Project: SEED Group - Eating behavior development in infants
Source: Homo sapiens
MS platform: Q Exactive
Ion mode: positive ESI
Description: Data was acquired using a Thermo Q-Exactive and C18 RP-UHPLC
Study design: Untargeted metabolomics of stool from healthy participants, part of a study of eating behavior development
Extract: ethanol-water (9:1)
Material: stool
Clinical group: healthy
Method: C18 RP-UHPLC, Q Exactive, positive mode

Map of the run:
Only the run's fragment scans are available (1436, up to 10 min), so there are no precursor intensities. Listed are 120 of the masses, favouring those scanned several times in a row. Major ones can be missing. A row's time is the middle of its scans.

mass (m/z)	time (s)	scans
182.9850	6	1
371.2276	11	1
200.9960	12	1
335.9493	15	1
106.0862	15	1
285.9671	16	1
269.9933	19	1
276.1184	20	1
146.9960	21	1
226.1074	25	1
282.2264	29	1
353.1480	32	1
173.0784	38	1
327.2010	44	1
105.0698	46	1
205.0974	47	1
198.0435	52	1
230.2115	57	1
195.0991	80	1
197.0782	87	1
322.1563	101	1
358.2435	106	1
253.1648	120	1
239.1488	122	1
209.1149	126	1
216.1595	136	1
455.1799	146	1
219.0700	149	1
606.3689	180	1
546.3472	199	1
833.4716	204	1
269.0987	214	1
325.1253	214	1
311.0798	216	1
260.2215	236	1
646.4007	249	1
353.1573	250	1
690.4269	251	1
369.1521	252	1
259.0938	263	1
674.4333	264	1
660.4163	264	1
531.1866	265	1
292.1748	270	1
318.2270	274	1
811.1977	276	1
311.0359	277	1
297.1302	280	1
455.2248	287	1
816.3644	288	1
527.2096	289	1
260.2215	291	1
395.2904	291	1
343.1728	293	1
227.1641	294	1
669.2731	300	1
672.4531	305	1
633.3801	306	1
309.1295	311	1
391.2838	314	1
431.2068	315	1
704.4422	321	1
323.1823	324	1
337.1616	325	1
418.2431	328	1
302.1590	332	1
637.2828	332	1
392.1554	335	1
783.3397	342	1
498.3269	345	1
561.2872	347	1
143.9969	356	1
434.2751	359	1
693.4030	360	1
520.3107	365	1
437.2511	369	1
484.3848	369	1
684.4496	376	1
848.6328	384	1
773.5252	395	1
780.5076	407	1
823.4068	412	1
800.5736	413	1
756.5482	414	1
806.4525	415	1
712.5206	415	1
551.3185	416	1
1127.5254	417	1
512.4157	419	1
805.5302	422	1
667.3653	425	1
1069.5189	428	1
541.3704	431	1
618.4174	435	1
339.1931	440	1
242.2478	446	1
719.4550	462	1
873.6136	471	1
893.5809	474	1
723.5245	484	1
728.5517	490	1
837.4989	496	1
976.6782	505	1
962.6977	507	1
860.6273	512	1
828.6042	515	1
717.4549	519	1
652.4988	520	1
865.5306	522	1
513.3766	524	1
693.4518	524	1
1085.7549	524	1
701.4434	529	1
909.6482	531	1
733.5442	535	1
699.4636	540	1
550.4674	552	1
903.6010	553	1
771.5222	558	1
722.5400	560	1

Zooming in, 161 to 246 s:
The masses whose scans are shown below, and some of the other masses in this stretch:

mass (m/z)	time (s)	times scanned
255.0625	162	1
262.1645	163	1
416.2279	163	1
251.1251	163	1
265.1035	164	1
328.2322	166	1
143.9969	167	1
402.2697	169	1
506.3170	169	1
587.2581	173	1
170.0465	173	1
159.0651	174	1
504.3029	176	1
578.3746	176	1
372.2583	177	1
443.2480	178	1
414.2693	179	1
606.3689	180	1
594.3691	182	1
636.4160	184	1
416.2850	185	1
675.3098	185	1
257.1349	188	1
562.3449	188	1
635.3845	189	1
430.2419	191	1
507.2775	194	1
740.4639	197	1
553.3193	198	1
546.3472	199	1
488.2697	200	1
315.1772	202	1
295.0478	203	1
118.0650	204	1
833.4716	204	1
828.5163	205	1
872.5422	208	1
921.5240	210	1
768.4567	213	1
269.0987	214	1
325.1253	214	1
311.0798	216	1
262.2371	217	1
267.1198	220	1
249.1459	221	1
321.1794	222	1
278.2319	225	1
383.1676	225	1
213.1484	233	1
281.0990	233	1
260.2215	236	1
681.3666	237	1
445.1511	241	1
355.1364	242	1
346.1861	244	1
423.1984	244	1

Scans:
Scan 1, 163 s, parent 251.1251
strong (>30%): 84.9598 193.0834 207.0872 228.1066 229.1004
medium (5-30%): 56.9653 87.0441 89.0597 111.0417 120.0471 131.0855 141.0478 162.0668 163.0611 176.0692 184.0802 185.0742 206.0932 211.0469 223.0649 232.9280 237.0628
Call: Small ions: 89.0597 C4H9O2+, 87.0441 C4H7O2+. Possible markers: 89.0597 (polyethylene glycol unit). Formula: undetermined. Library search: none.

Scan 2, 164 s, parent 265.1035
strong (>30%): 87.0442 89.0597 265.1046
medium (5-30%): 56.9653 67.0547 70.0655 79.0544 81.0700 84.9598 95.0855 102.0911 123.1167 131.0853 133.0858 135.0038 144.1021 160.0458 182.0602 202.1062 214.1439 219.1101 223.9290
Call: Ion formula probably C12H18NaO5+. Another ion of the same compound would help confirm this. Estimated probability 0.57.
Peaks: 67.0547 C5H7+; 79.0544 C6H7+; 81.0700 C6H9+; 87.0442 C4H7O2+; 89.0597 C4H9O2+; 95.0855 C7H11+; 123.1167 C9H15+; 131.0853 C10H11+; 265.1046 C12H18NaO5+ precursor

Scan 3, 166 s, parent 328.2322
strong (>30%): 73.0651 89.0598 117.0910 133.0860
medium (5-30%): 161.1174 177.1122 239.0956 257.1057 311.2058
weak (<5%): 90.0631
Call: Likely CCOCCOCCOCCOCCOCCOCCO (C14H30O7, [M+NH4]+). Estimated probability 0.71.
Peaks: 73.0651 C4H9O+ from *CCOCC; 89.0598 C4H9O2+; 117.0910 C6H13O2+ from *CCOCCOCC; 161.1174 C8H17O3+ from *CCOCCOCCOCC; 177.1122 C8H17O4+; 311.2058 C14H31O7+ (NH3 lost)
Possible structures for C14H30O7 [M+NH4]+ (probability): CCOCCOCCOCCOCCOCCOCCO, p=71%; none of these, p=29%

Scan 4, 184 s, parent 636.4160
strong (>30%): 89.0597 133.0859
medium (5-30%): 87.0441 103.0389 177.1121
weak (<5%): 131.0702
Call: C28H62NO14+; most likely C28H58O14 as [M+NH4]+. No structure assigned. Estimated probability 0.94.
Peaks: 87.0441 C4H7O2+; 89.0597 C4H9O2+; 103.0389 C4H7O3+; 131.0702 C6H11O3+; 177.1121 C8H17O4+
Possible structures for C28H58O14 [M+NH4]+ (probability): CCOCCOCCOCCOCCOCCOCCOCCOCCOCCOCCOCCOCCOCCO, p=19%; OCCOCCOCCOCCOCCOCCOCCCCOCCOCCOCCOCCOCCOCCO (in silico), p=13%; none of these, p=68%

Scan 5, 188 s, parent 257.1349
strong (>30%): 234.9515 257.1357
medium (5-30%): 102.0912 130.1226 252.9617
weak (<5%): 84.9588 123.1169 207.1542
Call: Formula: undetermined. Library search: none.

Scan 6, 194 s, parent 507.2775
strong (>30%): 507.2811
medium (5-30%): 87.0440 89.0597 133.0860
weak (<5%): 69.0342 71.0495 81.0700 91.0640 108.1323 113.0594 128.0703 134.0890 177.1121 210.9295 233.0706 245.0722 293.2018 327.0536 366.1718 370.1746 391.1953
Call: Small ions: 89.0597 C4H9O2+, 87.0440 C4H7O2+. Possible markers: 89.0597 (polyethylene glycol unit). Formula: undetermined. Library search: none.

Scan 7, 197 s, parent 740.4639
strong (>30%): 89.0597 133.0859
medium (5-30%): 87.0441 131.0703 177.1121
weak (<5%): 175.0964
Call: Likely HO-PEG16-OH, OCCOCCOCCOCCOCCOCCOCCOCCOCCOCCOCCOCCOCCOCCOCCOCCO (C32H66O17, [M+NH4]+). Estimated probability 0.84. Likely class: Organooxygen compounds.
Peaks: 87.0441 C4H7O2+; 89.0597 C4H9O2+ from *CCOCCO; 131.0703 C6H11O3+; 177.1121 C8H17O4+ from *CCOCCOCCOCCO
Possible structures for C32H66O17 [M+NH4]+ (probability): HO-PEG16-OH, OCCOCCOCCOCCOCCOCCOCCOCCOCCOCCOCCOCCOCCOCCOCCOCCO, p=84%; none of these, p=16%

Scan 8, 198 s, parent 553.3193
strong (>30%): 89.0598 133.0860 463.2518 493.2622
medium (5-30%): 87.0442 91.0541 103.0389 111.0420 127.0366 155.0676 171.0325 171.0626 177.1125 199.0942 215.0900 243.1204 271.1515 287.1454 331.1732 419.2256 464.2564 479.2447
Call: Ion formula probably C24H50NaO12+. Estimated probability 0.56.
Peaks: 87.0442 C4H7O2+; 89.0598 C4H9O2+; 91.0541 C7H7+; 103.0389 C4H7O3+; 111.0420 C4H8NaO2+; 127.0366 C4H8NaO3+; 155.0676 C6H12NaO3+; 171.0626 C6H12NaO4+; 177.1125 C8H17O4+; 199.0942 C8H16NaO4+; 215.0900 C8H16NaO5+; 243.1204 C10H20NaO5+; 271.1515 C12H24NaO5+; 287.1454 C12H24NaO6+; 331.1732 C14H28NaO7+; 419.2256 C18H36NaO9+; 463.2518 C20H40NaO10+ (C4H10O2 lost); 479.2447 C20H40NaO11+ (C4H10O lost); 493.2622 C21H42NaO11+ (C3H8O lost)

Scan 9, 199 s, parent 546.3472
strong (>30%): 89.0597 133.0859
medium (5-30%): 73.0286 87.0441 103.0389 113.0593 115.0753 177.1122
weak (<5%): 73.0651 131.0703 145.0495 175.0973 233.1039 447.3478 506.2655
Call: Tentatively C=COCCOCCOCCOCCOCCOCCOCCOCCOCCOCCOCCO (C24H48O12, [M+NH4]+). Estimated probability 0.53.
Peaks: 73.0286 C3H5O2+; 87.0441 C4H7O2+; 89.0597 C4H9O2+; 103.0389 C4H7O3+; 113.0593 C6H9O2+; 115.0753 C6H11O2+; 131.0703 C6H11O3+; 177.1122 C8H17O4+
Possible structures for C24H48O12 [M+NH4]+ (probability): C=COCCOCCOCCOCCOCCOCCOCCOCCOCCOCCOCCO, p=53%; none of these, p=47%

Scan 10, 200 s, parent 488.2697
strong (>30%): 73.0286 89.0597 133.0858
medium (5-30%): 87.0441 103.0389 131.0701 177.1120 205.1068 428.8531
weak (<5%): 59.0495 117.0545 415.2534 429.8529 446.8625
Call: Ion formula probably C20H42NO12+. Estimated probability 0.59.
Peaks: 73.0286 C3H5O2+; 87.0441 C4H7O2+; 89.0597 C4H9O2+; 103.0389 C4H7O3+; 117.0545 C5H9O3+; 131.0701 C6H11O3+; 177.1120 C8H17O4+; 205.1068 C9H17O5+
Possible structures for C20H38O12 [M+NH4]+ (probability): O=COCCOCCOCCOCCOCCOCCOCCOCCOCCOC=O (in silico), p=12%; O=C(O)CCOCCOCCOCCOCCOCCOCCOCCOCCC(=O)O, p=7%; none of these, p=81%

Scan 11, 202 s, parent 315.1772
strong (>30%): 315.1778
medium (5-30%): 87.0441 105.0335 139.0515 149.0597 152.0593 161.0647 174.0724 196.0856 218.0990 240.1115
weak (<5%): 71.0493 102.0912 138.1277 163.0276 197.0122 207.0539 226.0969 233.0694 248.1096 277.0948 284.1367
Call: Small ions: 138.1277 C9H16N+, 102.0912 C5H12NO+, 87.0441 C4H7O2+, 71.0493 C4H7O+. Formula: undetermined. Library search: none.

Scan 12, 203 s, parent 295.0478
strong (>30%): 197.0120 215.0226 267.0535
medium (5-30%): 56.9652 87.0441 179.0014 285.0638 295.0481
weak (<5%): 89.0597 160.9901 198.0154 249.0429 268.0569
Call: Reads as metal adduct ion. Estimated probability 0.83.

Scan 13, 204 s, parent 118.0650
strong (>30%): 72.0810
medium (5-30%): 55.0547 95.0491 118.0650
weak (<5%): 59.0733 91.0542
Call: Ion formula C8H8N+; adduct and structure open. Much of the strong signal is not assigned to this ion.

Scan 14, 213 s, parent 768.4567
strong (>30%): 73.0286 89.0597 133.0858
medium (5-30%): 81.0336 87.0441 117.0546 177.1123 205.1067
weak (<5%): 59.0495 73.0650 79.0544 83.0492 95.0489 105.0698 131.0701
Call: C33H70NO18+; most likely C33H66O18 as [M+NH4]+. No structure assigned. Estimated probability 0.76.
Peaks: 73.0286 C3H5O2+; 79.0544 C6H7+; 81.0336 C5H5O+; 83.0492 C5H7O+; 87.0441 C4H7O2+; 89.0597 C4H9O2+; 117.0546 C5H9O3+; 177.1123 C8H17O4+; 205.1067 C9H17O5+
Possible structures for C33H66O18 [M+NH4]+ (probability): O=C(O)CCOCCOCCOCCOCCOCCOCCOCCOCCOCCOCCOCCOCCOCCOCCOCCO, p=20%; COC(=O)COCCOCCOCCOCCOCCOCCOCCOCCOCCOCCOCCOCCOCCOCCOCCO, p=11%; O=COCCOCCOCCOCCOCCOCCOCCOCCOCCOCCOCCOCCOCCOCCOCCOCCO (in silico), p=9%; none of these, p=60%

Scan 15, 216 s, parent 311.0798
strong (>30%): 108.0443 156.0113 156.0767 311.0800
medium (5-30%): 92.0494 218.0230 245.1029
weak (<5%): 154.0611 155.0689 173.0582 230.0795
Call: Level 2: Sulfadimethoxine | C12H14N4O4S | [M+H]+ | COc1cc(NS(=O)(=O)c2ccc(N)cc2)nc(OC)n1 Alternative with the same formula: Sulfadoxine (COc1ncnc(NS(=O)(=O)c2ccc(N)cc2)c1OC).
Peaks: 92.0494 C6H6N+; 108.0443 C6H6NO+; 154.0611 C6H8N3O2+; 156.0113 C6H6NO2S+; 156.0767 C6H10N3O2+; 218.0230 C6H8N3O4S+ (C6H7N lost); 245.1029 C12H13N4O2+ (H2O2S lost); 311.0800 C12H15N4O4S+ precursor

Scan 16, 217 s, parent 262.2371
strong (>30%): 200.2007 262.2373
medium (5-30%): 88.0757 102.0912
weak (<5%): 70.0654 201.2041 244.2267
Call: Likely 2-[2-(2-hydroxyethoxy)ethyl-octylamino]ethanol, CCCCCCCCN(CCO)CCOCCO (C14H31NO3, [M+H]+). Estimated probability 0.70. Likely class: Organonitrogen compounds.
Peaks: 70.0654 C4H8N+; 88.0757 C4H10NO+; 102.0912 C5H12NO+; 200.2007 C12H26NO+ from *CCN(CCO)CCCCCCCC; 244.2267 C14H30NO2+ (H2O lost); 262.2373 C14H32NO3+ precursor
Possible structures for C14H31NO3 [M+H]+ (probability): 2-[2-(2-hydroxyethoxy)ethyl-octylamino]ethanol, CCCCCCCCN(CCO)CCOCCO, p=70%; none of these, p=30%

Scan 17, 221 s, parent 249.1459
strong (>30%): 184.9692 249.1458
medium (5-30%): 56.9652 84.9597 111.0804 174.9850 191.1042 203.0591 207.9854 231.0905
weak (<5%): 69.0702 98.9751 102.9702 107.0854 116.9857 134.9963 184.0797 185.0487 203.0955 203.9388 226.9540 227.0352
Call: Small ions: 111.0804 C7H11O+, 107.0854 C8H11+, 69.0702 C5H9+. Formula: undetermined. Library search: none.

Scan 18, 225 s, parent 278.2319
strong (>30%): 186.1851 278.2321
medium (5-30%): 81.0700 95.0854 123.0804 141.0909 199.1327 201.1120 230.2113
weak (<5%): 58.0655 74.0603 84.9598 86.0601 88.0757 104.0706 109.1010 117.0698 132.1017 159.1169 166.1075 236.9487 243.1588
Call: Ion formula probably C14H32NO4+. This scan alone may not settle the call. Estimated probability 0.73.
Peaks: 58.0655 C3H8N+; 74.0603 C3H8NO+; 81.0700 C6H9+; 86.0601 C4H8NO+; 88.0757 C4H10NO+; 95.0854 C7H11+; 104.0706 C4H10NO2+; 109.1010 C8H13+; 117.0698 C9H9+; 123.0804 C8H11O+; 132.1017 C6H14NO2+; 141.0909 C8H13O2+; 166.1075 C6H16NO4+; 186.1851 C11H24NO+ (C3H8O3 lost); 230.2113 C13H28NO2+ (CH4O2 lost); 278.2321 C14H32NO4+ precursor

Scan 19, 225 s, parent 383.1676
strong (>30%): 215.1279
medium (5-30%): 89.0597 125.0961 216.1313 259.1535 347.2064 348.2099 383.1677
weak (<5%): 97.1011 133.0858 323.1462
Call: Ion formula probably C17H28NaO8+. This scan alone may not settle the call. Estimated probability 0.81.
Peaks: 89.0597 C4H9O2+; 97.1011 C7H13+; 125.0961 C8H13O+; 215.1279 C11H19O4+; 259.1535 C13H23O5+; 383.1677 C17H28NaO8+ precursor

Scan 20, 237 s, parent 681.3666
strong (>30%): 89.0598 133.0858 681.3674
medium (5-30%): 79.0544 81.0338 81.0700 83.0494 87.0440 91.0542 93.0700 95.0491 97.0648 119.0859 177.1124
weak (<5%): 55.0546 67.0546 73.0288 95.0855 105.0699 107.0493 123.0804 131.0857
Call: C30H58NaO15+; most likely C30H58O15 as [M+Na]+. No structure assigned. Another ion of the same compound would help confirm this. Estimated probability 0.86.
Peaks: 55.0546 C4H7+; 67.0546 C5H7+; 73.0288 C3H5O2+; 79.0544 C6H7+; 81.0338 C5H5O+; 81.0700 C6H9+; 83.0494 C5H7O+; 87.0440 C4H7O2+; 89.0598 C4H9O2+; 91.0542 C7H7+; 93.0700 C7H9+; 95.0491 C6H7O+; 95.0855 C7H11+; 97.0648 C6H9O+; 105.0699 C8H9+; 107.0493 C7H7O+; 119.0859 C9H11+; 123.0804 C8H11O+; 131.0857 C10H11+; 177.1124 C8H17O4+; 681.3674 C30H58NaO15+ precursor

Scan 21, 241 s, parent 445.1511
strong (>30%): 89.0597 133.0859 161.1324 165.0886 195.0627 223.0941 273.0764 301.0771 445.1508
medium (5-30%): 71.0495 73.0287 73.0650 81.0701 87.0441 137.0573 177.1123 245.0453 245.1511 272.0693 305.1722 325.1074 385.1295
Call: Neutral losses: C2H4O2 to 385.1295. Small ions: 161.1324 C12H17+, 89.0597 C4H9O2+, 87.0441 C4H7O2+, 81.0701 C6H9+, 73.0650 C4H9O+, 73.0287 C3H5O2+, 71.0495 C4H7O+. Possible markers: 89.0597 (polyethylene glycol unit). Formula: undetermined. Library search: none.

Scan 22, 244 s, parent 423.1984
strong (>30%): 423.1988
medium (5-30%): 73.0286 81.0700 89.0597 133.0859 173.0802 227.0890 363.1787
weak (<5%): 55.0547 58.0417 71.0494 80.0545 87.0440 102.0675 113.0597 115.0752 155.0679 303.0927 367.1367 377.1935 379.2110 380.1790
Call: C20H32NaO8+; most likely C20H32O8 as [M+Na]+. No structure assigned. Estimated probability 0.80.
Peaks: 55.0547 C4H7+; 71.0494 C4H7O+; 73.0286 C3H5O2+; 81.0700 C6H9+; 87.0440 C4H7O2+; 89.0597 C4H9O2+; 113.0597 C6H9O2+; 115.0752 C6H11O2+; 155.0679 C6H12NaO3+; 173.0802 C8H13O4+; 227.0890 C9H16NaO5+; 363.1787 C18H28NaO6+ (C2H4O2 lost); 367.1367 C16H24NaO8+ (C4H8 lost); 377.1935 C19H30NaO6+ (CH2O2 lost); 380.1790 C18H29NaO7+•; 423.1988 C20H32NaO8+ precursor

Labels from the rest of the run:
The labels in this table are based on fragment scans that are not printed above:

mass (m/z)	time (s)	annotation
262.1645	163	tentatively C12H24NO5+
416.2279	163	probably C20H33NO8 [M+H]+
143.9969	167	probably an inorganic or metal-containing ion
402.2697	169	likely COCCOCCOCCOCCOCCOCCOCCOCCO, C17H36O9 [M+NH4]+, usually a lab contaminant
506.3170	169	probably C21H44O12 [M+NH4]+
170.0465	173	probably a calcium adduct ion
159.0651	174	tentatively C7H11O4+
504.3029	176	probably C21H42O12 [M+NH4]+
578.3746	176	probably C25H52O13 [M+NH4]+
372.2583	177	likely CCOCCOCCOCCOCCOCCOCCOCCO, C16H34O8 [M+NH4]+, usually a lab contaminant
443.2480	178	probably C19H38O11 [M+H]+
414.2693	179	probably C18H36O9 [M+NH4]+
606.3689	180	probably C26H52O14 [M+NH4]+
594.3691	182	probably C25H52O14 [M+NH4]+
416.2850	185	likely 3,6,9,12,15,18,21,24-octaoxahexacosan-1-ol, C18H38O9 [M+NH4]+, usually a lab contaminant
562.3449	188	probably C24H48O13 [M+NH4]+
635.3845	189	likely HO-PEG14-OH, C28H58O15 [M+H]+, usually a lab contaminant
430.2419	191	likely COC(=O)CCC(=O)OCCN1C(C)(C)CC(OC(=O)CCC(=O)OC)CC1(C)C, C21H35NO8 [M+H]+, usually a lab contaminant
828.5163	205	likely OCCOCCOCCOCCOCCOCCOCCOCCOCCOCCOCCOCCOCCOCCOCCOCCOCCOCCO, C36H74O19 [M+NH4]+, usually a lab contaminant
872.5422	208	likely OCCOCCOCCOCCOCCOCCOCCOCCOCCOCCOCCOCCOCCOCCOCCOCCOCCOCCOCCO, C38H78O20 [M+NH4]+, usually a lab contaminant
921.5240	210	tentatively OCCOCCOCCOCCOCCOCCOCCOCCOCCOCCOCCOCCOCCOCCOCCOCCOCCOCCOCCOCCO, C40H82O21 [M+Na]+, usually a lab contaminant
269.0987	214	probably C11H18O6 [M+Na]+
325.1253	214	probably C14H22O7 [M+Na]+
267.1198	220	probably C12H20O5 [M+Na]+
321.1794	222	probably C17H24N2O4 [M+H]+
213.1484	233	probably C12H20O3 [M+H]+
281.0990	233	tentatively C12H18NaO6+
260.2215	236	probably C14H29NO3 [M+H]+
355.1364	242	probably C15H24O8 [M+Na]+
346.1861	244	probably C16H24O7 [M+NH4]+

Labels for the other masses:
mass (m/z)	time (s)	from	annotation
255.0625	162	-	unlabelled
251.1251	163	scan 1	unlabelled
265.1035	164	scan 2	tentatively C12H18NaO5+
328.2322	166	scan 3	likely CCOCCOCCOCCOCCOCCOCCO, C14H30O7 [M+NH4]+, usually a lab contaminant
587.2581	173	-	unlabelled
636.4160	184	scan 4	probably C28H58O14 [M+NH4]+, in a PEG-type series, so probably a contaminant
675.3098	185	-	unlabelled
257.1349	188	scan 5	unlabelled
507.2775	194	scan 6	unlabelled
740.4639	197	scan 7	likely HO-PEG16-OH, C32H66O17 [M+NH4]+, usually a lab contaminant
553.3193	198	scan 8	tentatively C24H50NaO12+
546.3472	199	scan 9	tentatively C=COCCOCCOCCOCCOCCOCCOCCOCCOCCOCCOCCO, C24H48O12 [M+NH4]+, usually a lab contaminant
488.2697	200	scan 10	tentatively C20H42NO12+
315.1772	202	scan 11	unlabelled
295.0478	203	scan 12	probably a metal adduct ion
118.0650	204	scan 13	probably C8H8N+ (the spectrum may be mixed)
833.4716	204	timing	probably [M+Na]+ of the molecule that gives 828.5163 (C36H74O19), usually a lab contaminant
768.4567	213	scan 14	probably C33H66O18 [M+NH4]+
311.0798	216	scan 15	putatively Sulfadimethoxine or an isomer, C12H14N4O4S [M+H]+, often an added standard
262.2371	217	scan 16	likely 2-[2-(2-hydroxyethoxy)ethyl-octylamino]ethanol, C14H31NO3 [M+H]+, usually a lab contaminant
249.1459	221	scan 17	unlabelled
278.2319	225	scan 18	tentatively C14H32NO4+
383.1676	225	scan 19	tentatively C17H28NaO8+
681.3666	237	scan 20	probably C30H58O15 [M+Na]+
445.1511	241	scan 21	unlabelled
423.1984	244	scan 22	probably C20H32O8 [M+Na]+

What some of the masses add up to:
- At 205 s, 2 masses probably come from one molecule, likely OCCOCCOCCOCCOCCOCCOCCOCCOCCOCCOCCOCCOCCOCCOCCOCCOCCOCCO (C36H74O19), usually a lab contaminant: 828.5163 [M+NH4]+ and 833.4716 [M+Na]+.